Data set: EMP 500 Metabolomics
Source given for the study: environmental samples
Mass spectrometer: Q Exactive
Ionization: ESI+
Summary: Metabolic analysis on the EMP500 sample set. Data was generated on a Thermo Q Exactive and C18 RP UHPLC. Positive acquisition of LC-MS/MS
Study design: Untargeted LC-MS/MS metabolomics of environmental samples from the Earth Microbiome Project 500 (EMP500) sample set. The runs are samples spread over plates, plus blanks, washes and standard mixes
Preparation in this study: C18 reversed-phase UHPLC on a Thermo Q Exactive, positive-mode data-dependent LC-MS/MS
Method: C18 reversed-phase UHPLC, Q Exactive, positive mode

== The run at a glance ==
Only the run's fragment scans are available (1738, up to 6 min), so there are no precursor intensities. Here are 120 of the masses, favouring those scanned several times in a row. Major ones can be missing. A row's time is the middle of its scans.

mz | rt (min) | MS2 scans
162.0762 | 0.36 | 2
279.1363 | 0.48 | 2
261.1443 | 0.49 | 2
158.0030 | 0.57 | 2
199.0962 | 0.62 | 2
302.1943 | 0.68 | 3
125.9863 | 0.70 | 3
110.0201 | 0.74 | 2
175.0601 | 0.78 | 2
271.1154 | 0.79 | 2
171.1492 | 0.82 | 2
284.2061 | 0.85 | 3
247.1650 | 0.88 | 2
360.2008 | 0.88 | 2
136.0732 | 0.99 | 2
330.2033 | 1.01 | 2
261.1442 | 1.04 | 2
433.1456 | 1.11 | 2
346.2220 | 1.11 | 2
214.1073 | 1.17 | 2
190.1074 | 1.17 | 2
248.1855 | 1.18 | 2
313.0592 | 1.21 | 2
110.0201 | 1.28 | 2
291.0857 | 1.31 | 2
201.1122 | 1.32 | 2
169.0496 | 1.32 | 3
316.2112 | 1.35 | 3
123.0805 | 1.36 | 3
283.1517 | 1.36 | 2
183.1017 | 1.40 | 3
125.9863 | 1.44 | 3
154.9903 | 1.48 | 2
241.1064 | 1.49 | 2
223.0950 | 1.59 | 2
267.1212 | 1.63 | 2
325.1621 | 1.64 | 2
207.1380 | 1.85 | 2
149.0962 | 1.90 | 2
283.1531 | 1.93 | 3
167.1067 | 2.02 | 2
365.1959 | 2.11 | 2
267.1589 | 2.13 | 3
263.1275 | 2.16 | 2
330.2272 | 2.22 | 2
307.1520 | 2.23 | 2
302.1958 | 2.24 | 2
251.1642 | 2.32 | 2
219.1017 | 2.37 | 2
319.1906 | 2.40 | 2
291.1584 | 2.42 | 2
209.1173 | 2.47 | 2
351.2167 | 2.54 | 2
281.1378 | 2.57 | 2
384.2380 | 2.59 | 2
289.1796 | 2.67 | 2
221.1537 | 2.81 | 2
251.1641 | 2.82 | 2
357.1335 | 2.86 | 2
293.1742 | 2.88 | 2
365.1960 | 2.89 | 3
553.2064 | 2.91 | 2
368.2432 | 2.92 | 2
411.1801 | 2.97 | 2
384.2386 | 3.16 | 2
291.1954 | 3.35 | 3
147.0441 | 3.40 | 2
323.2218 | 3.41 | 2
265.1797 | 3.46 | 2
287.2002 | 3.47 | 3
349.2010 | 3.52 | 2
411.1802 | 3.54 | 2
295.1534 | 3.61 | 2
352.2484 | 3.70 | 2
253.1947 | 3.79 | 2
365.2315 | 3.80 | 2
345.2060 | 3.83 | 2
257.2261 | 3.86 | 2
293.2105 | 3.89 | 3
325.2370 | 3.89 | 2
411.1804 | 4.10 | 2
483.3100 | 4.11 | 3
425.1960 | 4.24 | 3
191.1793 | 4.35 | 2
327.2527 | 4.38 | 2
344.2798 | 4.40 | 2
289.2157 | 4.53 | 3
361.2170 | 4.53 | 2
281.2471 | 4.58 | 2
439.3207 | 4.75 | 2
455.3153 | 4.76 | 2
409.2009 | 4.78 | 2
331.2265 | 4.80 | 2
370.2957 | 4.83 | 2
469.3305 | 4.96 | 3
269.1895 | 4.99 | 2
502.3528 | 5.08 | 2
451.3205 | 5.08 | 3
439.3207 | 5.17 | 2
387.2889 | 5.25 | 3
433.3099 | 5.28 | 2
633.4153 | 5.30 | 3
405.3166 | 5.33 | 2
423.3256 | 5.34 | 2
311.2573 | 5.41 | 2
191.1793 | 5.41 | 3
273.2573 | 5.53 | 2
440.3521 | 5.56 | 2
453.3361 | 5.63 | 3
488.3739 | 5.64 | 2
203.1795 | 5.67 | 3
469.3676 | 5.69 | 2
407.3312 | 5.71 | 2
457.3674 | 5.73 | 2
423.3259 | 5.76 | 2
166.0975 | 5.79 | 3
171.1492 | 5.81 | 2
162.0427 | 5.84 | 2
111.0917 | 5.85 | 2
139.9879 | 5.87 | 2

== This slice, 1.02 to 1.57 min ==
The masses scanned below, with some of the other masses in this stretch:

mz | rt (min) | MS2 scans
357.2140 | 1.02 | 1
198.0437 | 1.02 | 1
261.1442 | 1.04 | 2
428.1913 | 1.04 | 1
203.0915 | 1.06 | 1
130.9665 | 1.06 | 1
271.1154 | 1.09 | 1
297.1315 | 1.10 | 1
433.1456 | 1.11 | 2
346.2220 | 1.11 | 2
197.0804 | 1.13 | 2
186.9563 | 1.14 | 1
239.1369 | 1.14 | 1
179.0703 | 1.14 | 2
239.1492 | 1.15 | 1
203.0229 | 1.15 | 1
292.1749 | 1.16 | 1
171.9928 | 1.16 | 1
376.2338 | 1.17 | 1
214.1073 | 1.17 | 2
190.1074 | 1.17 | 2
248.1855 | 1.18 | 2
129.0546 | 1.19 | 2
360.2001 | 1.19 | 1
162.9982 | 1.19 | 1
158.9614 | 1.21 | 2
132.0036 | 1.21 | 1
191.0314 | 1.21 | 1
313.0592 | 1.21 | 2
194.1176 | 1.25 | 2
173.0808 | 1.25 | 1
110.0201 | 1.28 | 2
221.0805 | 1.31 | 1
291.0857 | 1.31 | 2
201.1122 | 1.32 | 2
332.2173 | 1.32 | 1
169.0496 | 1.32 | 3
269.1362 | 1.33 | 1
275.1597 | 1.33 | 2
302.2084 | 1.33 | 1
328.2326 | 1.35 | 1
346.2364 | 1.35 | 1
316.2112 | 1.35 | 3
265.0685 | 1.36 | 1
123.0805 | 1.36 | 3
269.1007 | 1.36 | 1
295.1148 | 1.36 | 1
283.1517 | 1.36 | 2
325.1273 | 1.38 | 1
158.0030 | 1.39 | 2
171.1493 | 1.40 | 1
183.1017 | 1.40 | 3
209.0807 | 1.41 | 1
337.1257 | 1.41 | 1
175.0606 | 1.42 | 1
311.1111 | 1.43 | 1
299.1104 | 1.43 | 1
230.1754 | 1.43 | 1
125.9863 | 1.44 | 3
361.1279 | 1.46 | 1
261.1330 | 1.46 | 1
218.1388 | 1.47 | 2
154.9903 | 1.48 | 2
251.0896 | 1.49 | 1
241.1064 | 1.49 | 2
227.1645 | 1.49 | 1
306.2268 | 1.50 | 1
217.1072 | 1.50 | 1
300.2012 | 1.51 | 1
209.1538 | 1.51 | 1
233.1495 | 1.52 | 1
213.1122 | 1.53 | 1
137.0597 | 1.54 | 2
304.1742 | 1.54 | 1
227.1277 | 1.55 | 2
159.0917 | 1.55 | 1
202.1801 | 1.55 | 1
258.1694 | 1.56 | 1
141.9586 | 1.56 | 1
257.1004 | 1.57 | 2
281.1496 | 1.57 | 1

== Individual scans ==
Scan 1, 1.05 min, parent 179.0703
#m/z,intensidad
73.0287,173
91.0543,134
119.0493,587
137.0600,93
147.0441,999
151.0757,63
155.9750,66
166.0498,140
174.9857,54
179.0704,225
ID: The ion is C10H11O3+. Likely class: Cinnamic acids and derivatives.
Assigned peaks: m/z 73.0287 C3H5O2+; m/z 91.0543 C7H7+ loss of C3H4O3; m/z 119.0493 C8H7O+ loss of C2H4O2; m/z 137.0600 C8H9O2+ loss of C2H2O; m/z 147.0441 C9H7O2+ loss of CH4O; m/z 151.0757 C9H11O2+ loss of CO; m/z 179.0704 C10H11O3+ (precursor)

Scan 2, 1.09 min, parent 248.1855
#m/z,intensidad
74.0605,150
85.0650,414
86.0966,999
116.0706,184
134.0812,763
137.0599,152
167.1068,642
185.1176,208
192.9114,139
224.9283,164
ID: The ion is C12H26NO4+.
Assigned peaks: m/z 85.0650 C5H9O+; m/z 167.1068 C10H15O2+; m/z 185.1176 C10H17O3+

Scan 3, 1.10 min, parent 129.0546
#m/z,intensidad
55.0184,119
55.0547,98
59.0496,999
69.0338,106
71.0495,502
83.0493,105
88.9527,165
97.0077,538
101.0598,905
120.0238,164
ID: Ion C6H9O3+, likely [M+H]+ of C6H8O3; structure open.
Assigned peaks: m/z 55.0184 C3H3O+ loss of C3H6O2; m/z 55.0547 C4H7+ loss of C2H2O3; m/z 59.0496 C3H7O+ loss of C3H2O2; m/z 69.0338 C4H5O+ loss of C2H4O2; m/z 71.0495 C4H7O+ loss of C2H2O2; m/z 83.0493 C5H7O+ loss of CH2O2; m/z 101.0598 C5H9O2+ loss of CO
Structure candidates for C6H8O3 [M+H]+, most likely first: 0.08 4-methoxy-2-methyl-2H-furan-5-one, COC1=CC(C)OC1=O; 0.06 COC1=C(C)OCC1=O (in silico); 0.86 something else

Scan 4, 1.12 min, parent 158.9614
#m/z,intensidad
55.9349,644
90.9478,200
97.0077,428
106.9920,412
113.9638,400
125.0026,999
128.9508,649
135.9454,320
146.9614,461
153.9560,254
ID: Reads as salt cluster ion.

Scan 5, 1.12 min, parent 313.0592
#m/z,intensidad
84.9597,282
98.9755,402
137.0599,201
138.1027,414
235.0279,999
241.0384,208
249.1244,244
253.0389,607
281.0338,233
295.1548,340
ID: Probably not a sample metabolite as such: calcium adduct ion, CaC12H17O7+.

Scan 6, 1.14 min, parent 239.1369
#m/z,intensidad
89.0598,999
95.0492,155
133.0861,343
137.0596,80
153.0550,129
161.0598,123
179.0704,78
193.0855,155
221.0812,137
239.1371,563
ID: Ion formula probably C10H20N2NaO3+. This ion alone may not settle the call.
Assigned peaks: m/z 89.0598 C4H9O2+; m/z 95.0492 C6H7O+; m/z 137.0596 C8H9O2+; m/z 239.1371 C10H20N2NaO3+ (precursor)

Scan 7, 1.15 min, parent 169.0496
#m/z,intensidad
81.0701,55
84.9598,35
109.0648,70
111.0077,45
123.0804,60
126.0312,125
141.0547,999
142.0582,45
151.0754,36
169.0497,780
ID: The ion is C8H9O4+. Likely class: Organooxygen compounds.
Assigned peaks: m/z 81.0701 C6H9+ loss of C2O4; m/z 111.0077 C5H3O3+ loss of C3H6O; m/z 126.0312 C6H6O3+•; m/z 141.0547 C7H9O3+ loss of CO; m/z 169.0497 C8H9O4+ (precursor)

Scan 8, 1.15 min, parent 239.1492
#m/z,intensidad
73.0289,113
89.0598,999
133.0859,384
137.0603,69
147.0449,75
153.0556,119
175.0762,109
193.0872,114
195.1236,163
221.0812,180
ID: [M+H]+ of C10H22O6; a weak lead is pentaethylene glycol, OCCOCCOCCOCCOCCO or something close to it. Likely class: Organooxygen compounds.
Assigned peaks: m/z 73.0289 C3H5O2+; m/z 89.0598 C4H9O2+; m/z 137.0603 C8H9O2+; m/z 195.1236 C8H19O5+ loss of C2H4O
Structure candidates for C10H22O6 [M+H]+, most likely first: 0.43 pentaethylene glycol, OCCOCCOCCOCCOCCO; 0.03 4-[2-[2-(2-hydroxyethoxy)ethoxy]ethoxy]butane-1,3-diol, OCCOCCOCCOCC(O)CCO; 0.54 something else

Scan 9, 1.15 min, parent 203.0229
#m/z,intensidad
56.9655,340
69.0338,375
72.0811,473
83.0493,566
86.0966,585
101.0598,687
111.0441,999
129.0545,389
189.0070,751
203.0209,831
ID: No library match. No formula scored well. Mass differences fit C6H10O4 to 56.9655. Fragments with one fitting formula: 111.0441 C6H7O2+, 83.0493 C5H7O+, 69.0338 C4H5O+.

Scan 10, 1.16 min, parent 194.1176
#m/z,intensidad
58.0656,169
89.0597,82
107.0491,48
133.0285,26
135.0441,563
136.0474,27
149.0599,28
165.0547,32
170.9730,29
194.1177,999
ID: Ion formula probably C11H16NO2+.
Assigned peaks: m/z 58.0656 C3H8N+; m/z 107.0491 C7H7O+ loss of C4H9NO; m/z 135.0441 C8H7O2+ loss of C3H9N; m/z 149.0599 C9H9O2+ loss of C2H7N; m/z 194.1177 C11H16NO2+ (precursor)
Structure candidates for C11H16NO2 [M]+, most likely first: 0.47 (3-carboxyphenyl)methyl-trimethylazanium, C[N+](C)(C)Cc1cccc(C(=O)O)c1; 0.05 (4-carboxyphenyl)methyl-trimethylazanium, C[N+](C)(C)Cc1ccc(C(=O)O)cc1; 0.48 something else

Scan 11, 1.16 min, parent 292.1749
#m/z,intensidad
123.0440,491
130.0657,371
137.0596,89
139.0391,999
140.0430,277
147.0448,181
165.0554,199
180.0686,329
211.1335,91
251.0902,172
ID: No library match. No formula scored well. Fragments with one fitting formula: 130.0657 C9H8N+. Possible markers: 130.0657 (indole methylene).

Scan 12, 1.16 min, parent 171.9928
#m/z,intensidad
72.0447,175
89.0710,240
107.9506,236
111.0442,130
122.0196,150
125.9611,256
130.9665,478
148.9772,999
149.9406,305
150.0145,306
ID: Reads as inorganic or metal-containing ion.

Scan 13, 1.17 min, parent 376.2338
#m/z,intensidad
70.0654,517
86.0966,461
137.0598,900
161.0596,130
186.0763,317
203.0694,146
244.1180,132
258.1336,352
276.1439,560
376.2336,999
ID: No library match. Tentative formulas, best first: C18H34NO7+, score 0.41. Fragments with one fitting formula: 86.0966 C5H12N+, 70.0654 C4H8N+. Possible markers: 86.0966 (leucine or isoleucine immonium), 70.0654 (proline immonium).

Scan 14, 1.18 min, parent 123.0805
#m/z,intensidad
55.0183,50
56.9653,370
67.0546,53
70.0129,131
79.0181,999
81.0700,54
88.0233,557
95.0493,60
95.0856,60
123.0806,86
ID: Ion C8H11O+, likely [M+H]+ of C8H10O; structure open. Some main peaks are unassigned, so the spectrum may be mixed.

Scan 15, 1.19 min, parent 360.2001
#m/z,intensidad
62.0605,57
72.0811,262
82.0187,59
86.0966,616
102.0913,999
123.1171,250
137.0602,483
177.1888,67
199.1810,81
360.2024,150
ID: Ion formula probably C17H30NO7+. This scan alone may not settle the call.
Assigned peaks: m/z 62.0605 C2H8NO+; m/z 72.0811 C4H10N+; m/z 86.0966 C5H12N+; m/z 102.0913 C5H12NO+; m/z 137.0602 C8H9O2+; m/z 360.2024 C17H30NO7+ (precursor)

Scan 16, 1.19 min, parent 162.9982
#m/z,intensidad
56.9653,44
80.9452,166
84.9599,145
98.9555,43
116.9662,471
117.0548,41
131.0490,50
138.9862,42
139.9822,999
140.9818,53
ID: Reads as inorganic or metal-containing ion.

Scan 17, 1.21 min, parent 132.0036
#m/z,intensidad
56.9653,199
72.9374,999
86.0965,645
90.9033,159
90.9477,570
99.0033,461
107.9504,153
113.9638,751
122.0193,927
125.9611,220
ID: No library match. No formula scored well.

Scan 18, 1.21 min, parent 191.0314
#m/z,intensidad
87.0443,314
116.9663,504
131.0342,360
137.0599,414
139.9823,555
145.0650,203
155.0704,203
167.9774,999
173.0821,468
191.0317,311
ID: The ion is C8H8NaO4+. This ion alone may not settle the call. Some main peaks are unassigned, so the spectrum may be mixed.

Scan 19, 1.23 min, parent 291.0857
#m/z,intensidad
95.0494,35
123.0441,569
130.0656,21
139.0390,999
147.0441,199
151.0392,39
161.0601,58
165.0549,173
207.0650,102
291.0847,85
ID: epicatechin, C15H14O6, [M+H]+, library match (level 2). SMILES Oc1cc(O)c2c(c1)OC(c1ccc(O)c(O)c1)C(O)C2 Ambiguous: 3`,4,4`,5,7-Pentahydroxyflavan (Oc1cc(O)c2c(c1)OC(c1ccc(O)c(O)c1)CC2O) fits too. Compound class: Phenylpropanoids and polyketides / Flavonoids.
Assigned peaks: m/z 95.0494 C6H7O+; m/z 123.0441 C7H7O2+; m/z 139.0390 C7H7O3+; m/z 147.0441 C9H7O2+; m/z 151.0392 C8H7O3+; m/z 161.0601 C10H9O2+; m/z 165.0549 C9H9O3+; m/z 207.0650 C11H11O4+ loss of C4H4O2; m/z 291.0847 C15H15O6+ (precursor)

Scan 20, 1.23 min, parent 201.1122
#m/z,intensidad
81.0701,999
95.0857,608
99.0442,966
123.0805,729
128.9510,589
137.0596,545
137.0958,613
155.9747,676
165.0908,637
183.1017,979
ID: The ion is C10H17O4+.
Assigned peaks: m/z 81.0701 C6H9+; m/z 95.0857 C7H11+; m/z 99.0442 C5H7O2+; m/z 123.0805 C8H11O+ loss of C2H6O3; m/z 137.0596 C8H9O2+; m/z 137.0958 C9H13O+ loss of CH2O2 + H2O; m/z 165.0908 C10H13O2+ loss of 2 H2O; m/z 183.1017 C10H15O3+ loss of H2O

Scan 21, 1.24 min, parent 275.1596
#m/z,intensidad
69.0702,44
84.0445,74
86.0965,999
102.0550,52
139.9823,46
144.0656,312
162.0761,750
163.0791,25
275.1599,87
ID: Ion C12H23N2O5+, likely [M+H]+ of C12H22N2O5; structure open. Likely class: Carboxylic acids and derivatives.
Assigned peaks: m/z 69.0702 C5H9+; m/z 84.0445 C4H6NO+; m/z 86.0965 C5H12N+; m/z 102.0550 C4H8NO2+; m/z 144.0656 C6H10NO3+; m/z 162.0761 C6H12NO4+; m/z 275.1599 C12H23N2O5+ (precursor)
Structure candidates for C12H22N2O5 [M+H]+, most likely first: 0.11 COC(=O)C(CCC(=O)O)NC(=O)C(N)CC(C)C (in silico); 0.89 something else

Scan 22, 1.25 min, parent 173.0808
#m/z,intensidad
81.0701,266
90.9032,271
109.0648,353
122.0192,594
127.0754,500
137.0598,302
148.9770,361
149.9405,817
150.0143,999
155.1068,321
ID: Ion formula probably C8H13O4+. Some main peaks are unassigned, so the spectrum may be mixed.

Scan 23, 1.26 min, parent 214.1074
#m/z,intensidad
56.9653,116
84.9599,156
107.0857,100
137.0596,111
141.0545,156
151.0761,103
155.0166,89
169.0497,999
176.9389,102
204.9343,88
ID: [M+NH4]+ of C10H12O4; a weak lead is Cantharidin, CC12C(=O)OC(=O)C1(C)C1CCC2O1 or something close to it.
Assigned peaks: m/z 107.0857 C8H11+; m/z 137.0596 C8H9O2+ loss of C2H7NO2; m/z 141.0545 C7H9O3+ loss of C3H7NO; m/z 151.0761 C9H11O2+ loss of CH5NO2; m/z 169.0497 C8H9O4+ loss of C2H7N
Structure candidates for C10H12O4 [M+NH4]+, most likely first: 0.43 Cantharidin, CC12C(=O)OC(=O)C1(C)C1CCC2O1; 0.57 something else

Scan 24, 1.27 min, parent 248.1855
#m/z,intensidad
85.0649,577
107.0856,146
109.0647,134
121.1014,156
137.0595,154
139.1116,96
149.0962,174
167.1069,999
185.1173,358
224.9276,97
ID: Ion C12H26NO4+, likely [M+NH4]+ of C12H22O4; structure open.
Assigned peaks: m/z 85.0649 C5H9O+; m/z 107.0856 C8H11+; m/z 109.0647 C7H9O+; m/z 139.1116 C9H15O+; m/z 149.0962 C10H13O+; m/z 167.1069 C10H15O2+; m/z 185.1173 C10H17O3+

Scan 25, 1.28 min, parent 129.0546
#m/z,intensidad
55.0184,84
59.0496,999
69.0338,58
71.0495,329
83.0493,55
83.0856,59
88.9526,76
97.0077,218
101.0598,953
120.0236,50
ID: The ion is C6H9O3+.
Assigned peaks: m/z 55.0184 C3H3O+ loss of C3H6O2; m/z 59.0496 C3H7O+ loss of C3H2O2; m/z 69.0338 C4H5O+ loss of C2H4O2; m/z 71.0495 C4H7O+ loss of C2H2O2; m/z 83.0493 C5H7O+ loss of CH2O2; m/z 101.0598 C5H9O2+ loss of CO

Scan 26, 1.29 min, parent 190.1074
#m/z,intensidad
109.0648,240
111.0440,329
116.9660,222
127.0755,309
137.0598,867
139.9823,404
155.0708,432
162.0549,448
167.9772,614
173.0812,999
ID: Ion C8H16NO4+, likely [M+NH4]+ of C8H12O4; structure open.
Assigned peaks: m/z 109.0648 C7H9O+; m/z 111.0440 C6H7O2+; m/z 127.0755 C7H11O2+ loss of CH5NO2; m/z 137.0598 C8H9O2+ loss of 2 H2O + NH3; m/z 155.0708 C8H11O3+ loss of H2O + NH3; m/z 173.0812 C8H13O4+ loss of NH3

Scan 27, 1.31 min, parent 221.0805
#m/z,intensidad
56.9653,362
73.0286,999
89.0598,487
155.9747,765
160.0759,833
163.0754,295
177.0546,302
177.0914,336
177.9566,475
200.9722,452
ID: The ion is C12H13O4+.
Assigned peaks: m/z 73.0286 C3H5O2+; m/z 89.0598 C4H9O2+; m/z 163.0754 C10H11O2+ loss of C2H2O2; m/z 177.0546 C10H9O3+ loss of C2H4O; m/z 177.0914 C11H13O2+ loss of CO2

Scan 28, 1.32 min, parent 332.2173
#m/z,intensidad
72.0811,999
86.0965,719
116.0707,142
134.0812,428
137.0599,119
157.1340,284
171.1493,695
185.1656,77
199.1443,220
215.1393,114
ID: Ion C15H30N3O5+, likely [M+H]+ of C15H29N3O5; structure open.
Assigned peaks: m/z 72.0811 C4H10N+; m/z 86.0965 C5H12N+; m/z 116.0707 C5H10NO2+; m/z 134.0812 C5H12NO3+; m/z 137.0599 C8H9O2+; m/z 157.1340 C8H17N2O+; m/z 171.1493 C9H19N2O+; m/z 185.1656 C10H21N2O+; m/z 199.1443 C10H19N2O2+; m/z 215.1393 C10H19N2O3+

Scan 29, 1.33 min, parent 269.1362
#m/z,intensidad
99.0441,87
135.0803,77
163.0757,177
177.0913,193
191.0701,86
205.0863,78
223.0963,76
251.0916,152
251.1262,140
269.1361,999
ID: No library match. No formula scored well. Mass differences fit H2O to 251.1262. Fragments with one fitting formula: 99.0441 C5H7O2+.

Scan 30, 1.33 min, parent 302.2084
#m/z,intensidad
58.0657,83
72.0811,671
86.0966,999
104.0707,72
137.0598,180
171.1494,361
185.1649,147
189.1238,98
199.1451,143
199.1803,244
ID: Ion C14H28N3O4+, likely [M+H]+ of C14H27N3O4; structure open.
Assigned peaks: m/z 58.0657 C3H8N+; m/z 72.0811 C4H10N+; m/z 86.0966 C5H12N+; m/z 104.0707 C4H10NO2+; m/z 137.0598 C8H9O2+; m/z 171.1494 C9H19N2O+; m/z 185.1649 C10H21N2O+; m/z 189.1238 C8H17N2O3+; m/z 199.1451 C10H19N2O2+; m/z 199.1803 C11H23N2O+

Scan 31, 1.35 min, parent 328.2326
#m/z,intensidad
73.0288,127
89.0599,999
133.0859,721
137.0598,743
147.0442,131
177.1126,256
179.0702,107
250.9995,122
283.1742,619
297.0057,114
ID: [M+NH4]+ of C14H30O7; best candidate, uncertain: CCOCCOCCOCCOCCOCCOCCO. Likely class: Organooxygen compounds. This scan alone may not settle the call.
Assigned peaks: m/z 73.0288 C3H5O2+; m/z 89.0599 C4H9O2+; m/z 137.0598 C8H9O2+; m/z 177.1126 C8H17O4+; m/z 283.1742 C12H27O7+ loss of C2H7N
Structure candidates for C14H30O7 [M+NH4]+, most likely first: 0.55 CCOCCOCCOCCOCCOCCOCCO; 0.45 something else

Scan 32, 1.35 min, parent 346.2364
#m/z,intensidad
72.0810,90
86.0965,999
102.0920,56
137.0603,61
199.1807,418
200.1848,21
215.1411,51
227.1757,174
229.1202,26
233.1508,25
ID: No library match. No formula scored well. Fragments with one fitting formula: 137.0603 C8H9O2+, 102.0920 C5H12NO+, 86.0965 C5H12N+, 72.0810 C4H10N+. Possible markers: 86.0965 (leucine or isoleucine immonium).

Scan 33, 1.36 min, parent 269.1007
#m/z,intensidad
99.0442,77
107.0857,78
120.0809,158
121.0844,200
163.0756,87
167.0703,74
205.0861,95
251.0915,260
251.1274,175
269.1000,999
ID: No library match. No formula scored well. Mass differences fit H2O to 251.0915, CH2O2 + H2O to 205.0861. Fragments with one fitting formula: 120.0809 C8H10N+, 107.0857 C8H11+, 99.0442 C5H7O2+. Possible markers: 120.0809 (phenylalanine immonium).

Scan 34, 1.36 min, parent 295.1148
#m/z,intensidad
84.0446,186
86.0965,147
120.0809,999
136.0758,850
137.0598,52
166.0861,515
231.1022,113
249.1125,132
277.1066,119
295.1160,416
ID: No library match. Tentative formulas, best first: C10H19N2O8+, score 0.12; C11H23N2O3S2+, score 0.11. Fragments with one fitting formula: 136.0758 C8H10NO+, 120.0809 C8H10N+, 86.0965 C5H12N+, 84.0446 C4H6NO+. Possible markers: 136.0758 (tyrosine immonium), 120.0809 (phenylalanine immonium), 84.0446 (glutamate or glutamine fragment).

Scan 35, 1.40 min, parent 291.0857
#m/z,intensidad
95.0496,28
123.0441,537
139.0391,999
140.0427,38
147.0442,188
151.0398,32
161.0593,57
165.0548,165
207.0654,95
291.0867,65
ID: [M+H]+ of epicatechin (C15H14O6); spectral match. c1(O)cc(C2Oc3cc(O)cc(O)c3CC2O)ccc1O Alternative with the same formula: 3`,4,4`,5,7-Pentahydroxyflavan (Oc1cc(O)c2c(c1)OC(c1ccc(O)c(O)c1)CC2O). (Phenylpropanoids and polyketides / Flavonoids).
Assigned peaks: m/z 95.0496 C6H7O+; m/z 123.0441 C7H7O2+; m/z 139.0391 C7H7O3+; m/z 147.0442 C9H7O2+; m/z 151.0398 C8H7O3+; m/z 161.0593 C10H9O2+; m/z 165.0548 C9H9O3+; m/z 207.0654 C11H11O4+ loss of C4H4O2; m/z 291.0867 C15H15O6+ (precursor)

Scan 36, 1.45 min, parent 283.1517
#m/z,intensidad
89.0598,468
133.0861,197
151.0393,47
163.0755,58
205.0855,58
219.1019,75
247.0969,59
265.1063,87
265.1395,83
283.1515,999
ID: Ion formula probably C13H24NaO5+. This spectrum alone may not be enough to confirm it.
Assigned peaks: m/z 89.0598 C4H9O2+; m/z 163.0755 C10H11O2+; m/z 283.1515 C13H24NaO5+ (precursor)

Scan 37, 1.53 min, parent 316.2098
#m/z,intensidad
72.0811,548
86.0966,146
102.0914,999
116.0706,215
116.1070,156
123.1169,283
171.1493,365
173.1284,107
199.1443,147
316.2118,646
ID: Ion C16H30NO5+, likely [M+H]+ of C16H29NO5; structure open. This scan alone may not settle the call.
Assigned peaks: m/z 72.0811 C4H10N+; m/z 86.0966 C5H12N+; m/z 102.0914 C5H12NO+; m/z 116.0706 C5H10NO2+; m/z 116.1070 C6H14NO+; m/z 316.2118 C16H30NO5+ (precursor)
Structure candidates for C16H29NO5 [M+H]+, most likely first: 0.26 COC(=O)CCC(=O)OCCN1C(C)(C)CC(O)CC1(C)C; 0.05 C=C(CC(=O)OC)OOCCN1C(C)(C)CC(O)CC1(C)C; 0.04 COC(=O)CCC(=O)OCCN1C(C)(C)CCC(O)C1(C)C; 0.03 COC(=O)CCC(=O)OC1CC(C)(C)N(CCO)C(C)(C)C1 (in silico); 0.62 something else

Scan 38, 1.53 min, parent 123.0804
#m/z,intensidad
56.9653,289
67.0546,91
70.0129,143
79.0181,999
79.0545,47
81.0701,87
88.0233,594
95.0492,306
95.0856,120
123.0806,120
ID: Ion C8H11O+, likely [M+H]+ of C8H10O; structure open.
Assigned peaks: m/z 67.0546 C5H7+ loss of C3H4O; m/z 79.0181 C5H3O+ loss of C3H8; m/z 79.0545 C6H7+ loss of C2H4O; m/z 81.0701 C6H9+ loss of C2H2O; m/z 95.0492 C6H7O+ loss of C2H4; m/z 95.0856 C7H11+ loss of CO; m/z 123.0806 C8H11O+ (precursor)

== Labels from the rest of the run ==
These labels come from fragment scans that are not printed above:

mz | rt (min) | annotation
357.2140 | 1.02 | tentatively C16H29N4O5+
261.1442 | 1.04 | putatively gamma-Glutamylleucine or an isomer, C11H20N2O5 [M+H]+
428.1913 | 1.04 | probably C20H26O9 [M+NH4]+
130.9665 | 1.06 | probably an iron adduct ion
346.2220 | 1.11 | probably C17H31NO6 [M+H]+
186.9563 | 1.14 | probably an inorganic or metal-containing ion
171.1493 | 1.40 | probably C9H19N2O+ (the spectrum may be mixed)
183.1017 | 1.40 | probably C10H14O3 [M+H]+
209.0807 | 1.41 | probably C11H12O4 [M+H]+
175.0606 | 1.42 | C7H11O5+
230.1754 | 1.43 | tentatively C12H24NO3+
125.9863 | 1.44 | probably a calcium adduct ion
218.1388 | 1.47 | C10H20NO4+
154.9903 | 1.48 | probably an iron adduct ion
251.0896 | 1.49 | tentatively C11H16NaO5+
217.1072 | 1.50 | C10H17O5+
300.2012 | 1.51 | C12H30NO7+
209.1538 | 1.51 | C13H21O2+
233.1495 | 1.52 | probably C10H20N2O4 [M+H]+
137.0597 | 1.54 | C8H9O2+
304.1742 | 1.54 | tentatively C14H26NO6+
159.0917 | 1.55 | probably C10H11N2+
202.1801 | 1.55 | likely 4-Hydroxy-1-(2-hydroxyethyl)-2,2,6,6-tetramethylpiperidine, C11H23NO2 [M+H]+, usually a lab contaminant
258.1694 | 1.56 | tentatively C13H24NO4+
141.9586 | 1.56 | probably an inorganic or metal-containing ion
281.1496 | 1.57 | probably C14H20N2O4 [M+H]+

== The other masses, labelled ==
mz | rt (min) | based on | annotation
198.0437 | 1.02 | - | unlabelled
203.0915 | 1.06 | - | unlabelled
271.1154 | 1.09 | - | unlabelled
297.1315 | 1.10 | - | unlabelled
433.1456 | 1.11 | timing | probably [M+Na]+ of the molecule that gives 428.1913 (C20H26O9)
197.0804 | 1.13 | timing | probably [M+H]+ of the molecule that gives 214.1073 (tentatively Cantharidin or an isomer)
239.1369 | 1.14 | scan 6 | tentatively C10H20N2NaO3+
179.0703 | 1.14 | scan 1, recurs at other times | C10H11O3+ (perhaps background, or a peak's tail)
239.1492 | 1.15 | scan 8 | tentatively pentaethylene glycol or an isomer, C10H22O6 [M+H]+, usually a lab contaminant
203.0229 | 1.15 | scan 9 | unlabelled
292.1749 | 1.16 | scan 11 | unlabelled
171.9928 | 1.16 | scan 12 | probably an inorganic or metal-containing ion
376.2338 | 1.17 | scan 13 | unlabelled
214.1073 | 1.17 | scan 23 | tentatively Cantharidin or an isomer, C10H12O4 [M+NH4]+
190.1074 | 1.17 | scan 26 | probably C8H12O4 [M+NH4]+
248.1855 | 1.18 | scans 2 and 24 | probably C12H22O4 [M+NH4]+
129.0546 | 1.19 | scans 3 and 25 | probably C6H8O3 [M+H]+
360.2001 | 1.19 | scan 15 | tentatively C17H30NO7+
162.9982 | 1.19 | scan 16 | probably an inorganic or metal-containing ion
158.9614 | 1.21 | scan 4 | probably a salt cluster ion
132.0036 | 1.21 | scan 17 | unlabelled
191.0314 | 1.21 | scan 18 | probably C8H8NaO4+ (the spectrum may be mixed)
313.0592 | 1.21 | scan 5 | probably a calcium adduct ion
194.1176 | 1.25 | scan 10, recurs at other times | tentatively C11H16NO2+ (perhaps background, or a peak's tail)
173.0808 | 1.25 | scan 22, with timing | probably [M+H]+ of the molecule that gives 190.1074 (C8H12O4)
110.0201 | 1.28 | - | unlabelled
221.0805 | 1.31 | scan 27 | C12H13O4+
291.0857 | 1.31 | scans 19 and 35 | putatively epicatechin or an isomer, C15H14O6 [M+H]+
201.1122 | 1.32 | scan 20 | C10H17O4+
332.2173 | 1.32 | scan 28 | probably C15H29N3O5 [M+H]+
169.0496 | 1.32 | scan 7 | C8H9O4+
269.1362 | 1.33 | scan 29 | unlabelled
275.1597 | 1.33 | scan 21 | probably C12H22N2O5 [M+H]+
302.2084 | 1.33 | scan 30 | probably C14H27N3O4 [M+H]+
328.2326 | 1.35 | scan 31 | tentatively CCOCCOCCOCCOCCOCCOCCO, C14H30O7 [M+NH4]+, usually a lab contaminant
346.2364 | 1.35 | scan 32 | unlabelled
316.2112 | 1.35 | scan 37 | probably C16H29NO5 [M+H]+
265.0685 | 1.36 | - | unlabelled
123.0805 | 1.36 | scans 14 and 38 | probably C8H10O [M+H]+ (the spectrum may be mixed)
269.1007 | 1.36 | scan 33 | unlabelled
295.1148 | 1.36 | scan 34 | unlabelled
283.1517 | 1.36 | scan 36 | tentatively C13H24NaO5+
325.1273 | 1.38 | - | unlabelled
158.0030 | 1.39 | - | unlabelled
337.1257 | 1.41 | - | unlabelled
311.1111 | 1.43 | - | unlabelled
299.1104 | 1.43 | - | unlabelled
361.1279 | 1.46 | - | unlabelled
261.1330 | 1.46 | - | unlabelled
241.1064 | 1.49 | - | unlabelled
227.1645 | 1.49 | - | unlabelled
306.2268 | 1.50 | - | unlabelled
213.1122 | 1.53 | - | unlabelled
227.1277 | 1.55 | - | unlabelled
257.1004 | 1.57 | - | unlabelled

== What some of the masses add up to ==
- At 1.04 min, 2 masses probably come from one molecule, C20H26O9: 428.1913 [M+NH4]+ and 433.1456 [M+Na]+.
- At 1.17 min, 2 masses probably come from one molecule, tentatively Cantharidin or an isomer (C10H12O4): 214.1073 [M+NH4]+ and 197.0804 [M+H]+.
- At 1.17 min, 2 masses probably come from one molecule, C8H12O4: 190.1074 [M+NH4]+ and 173.0808 [M+H]+.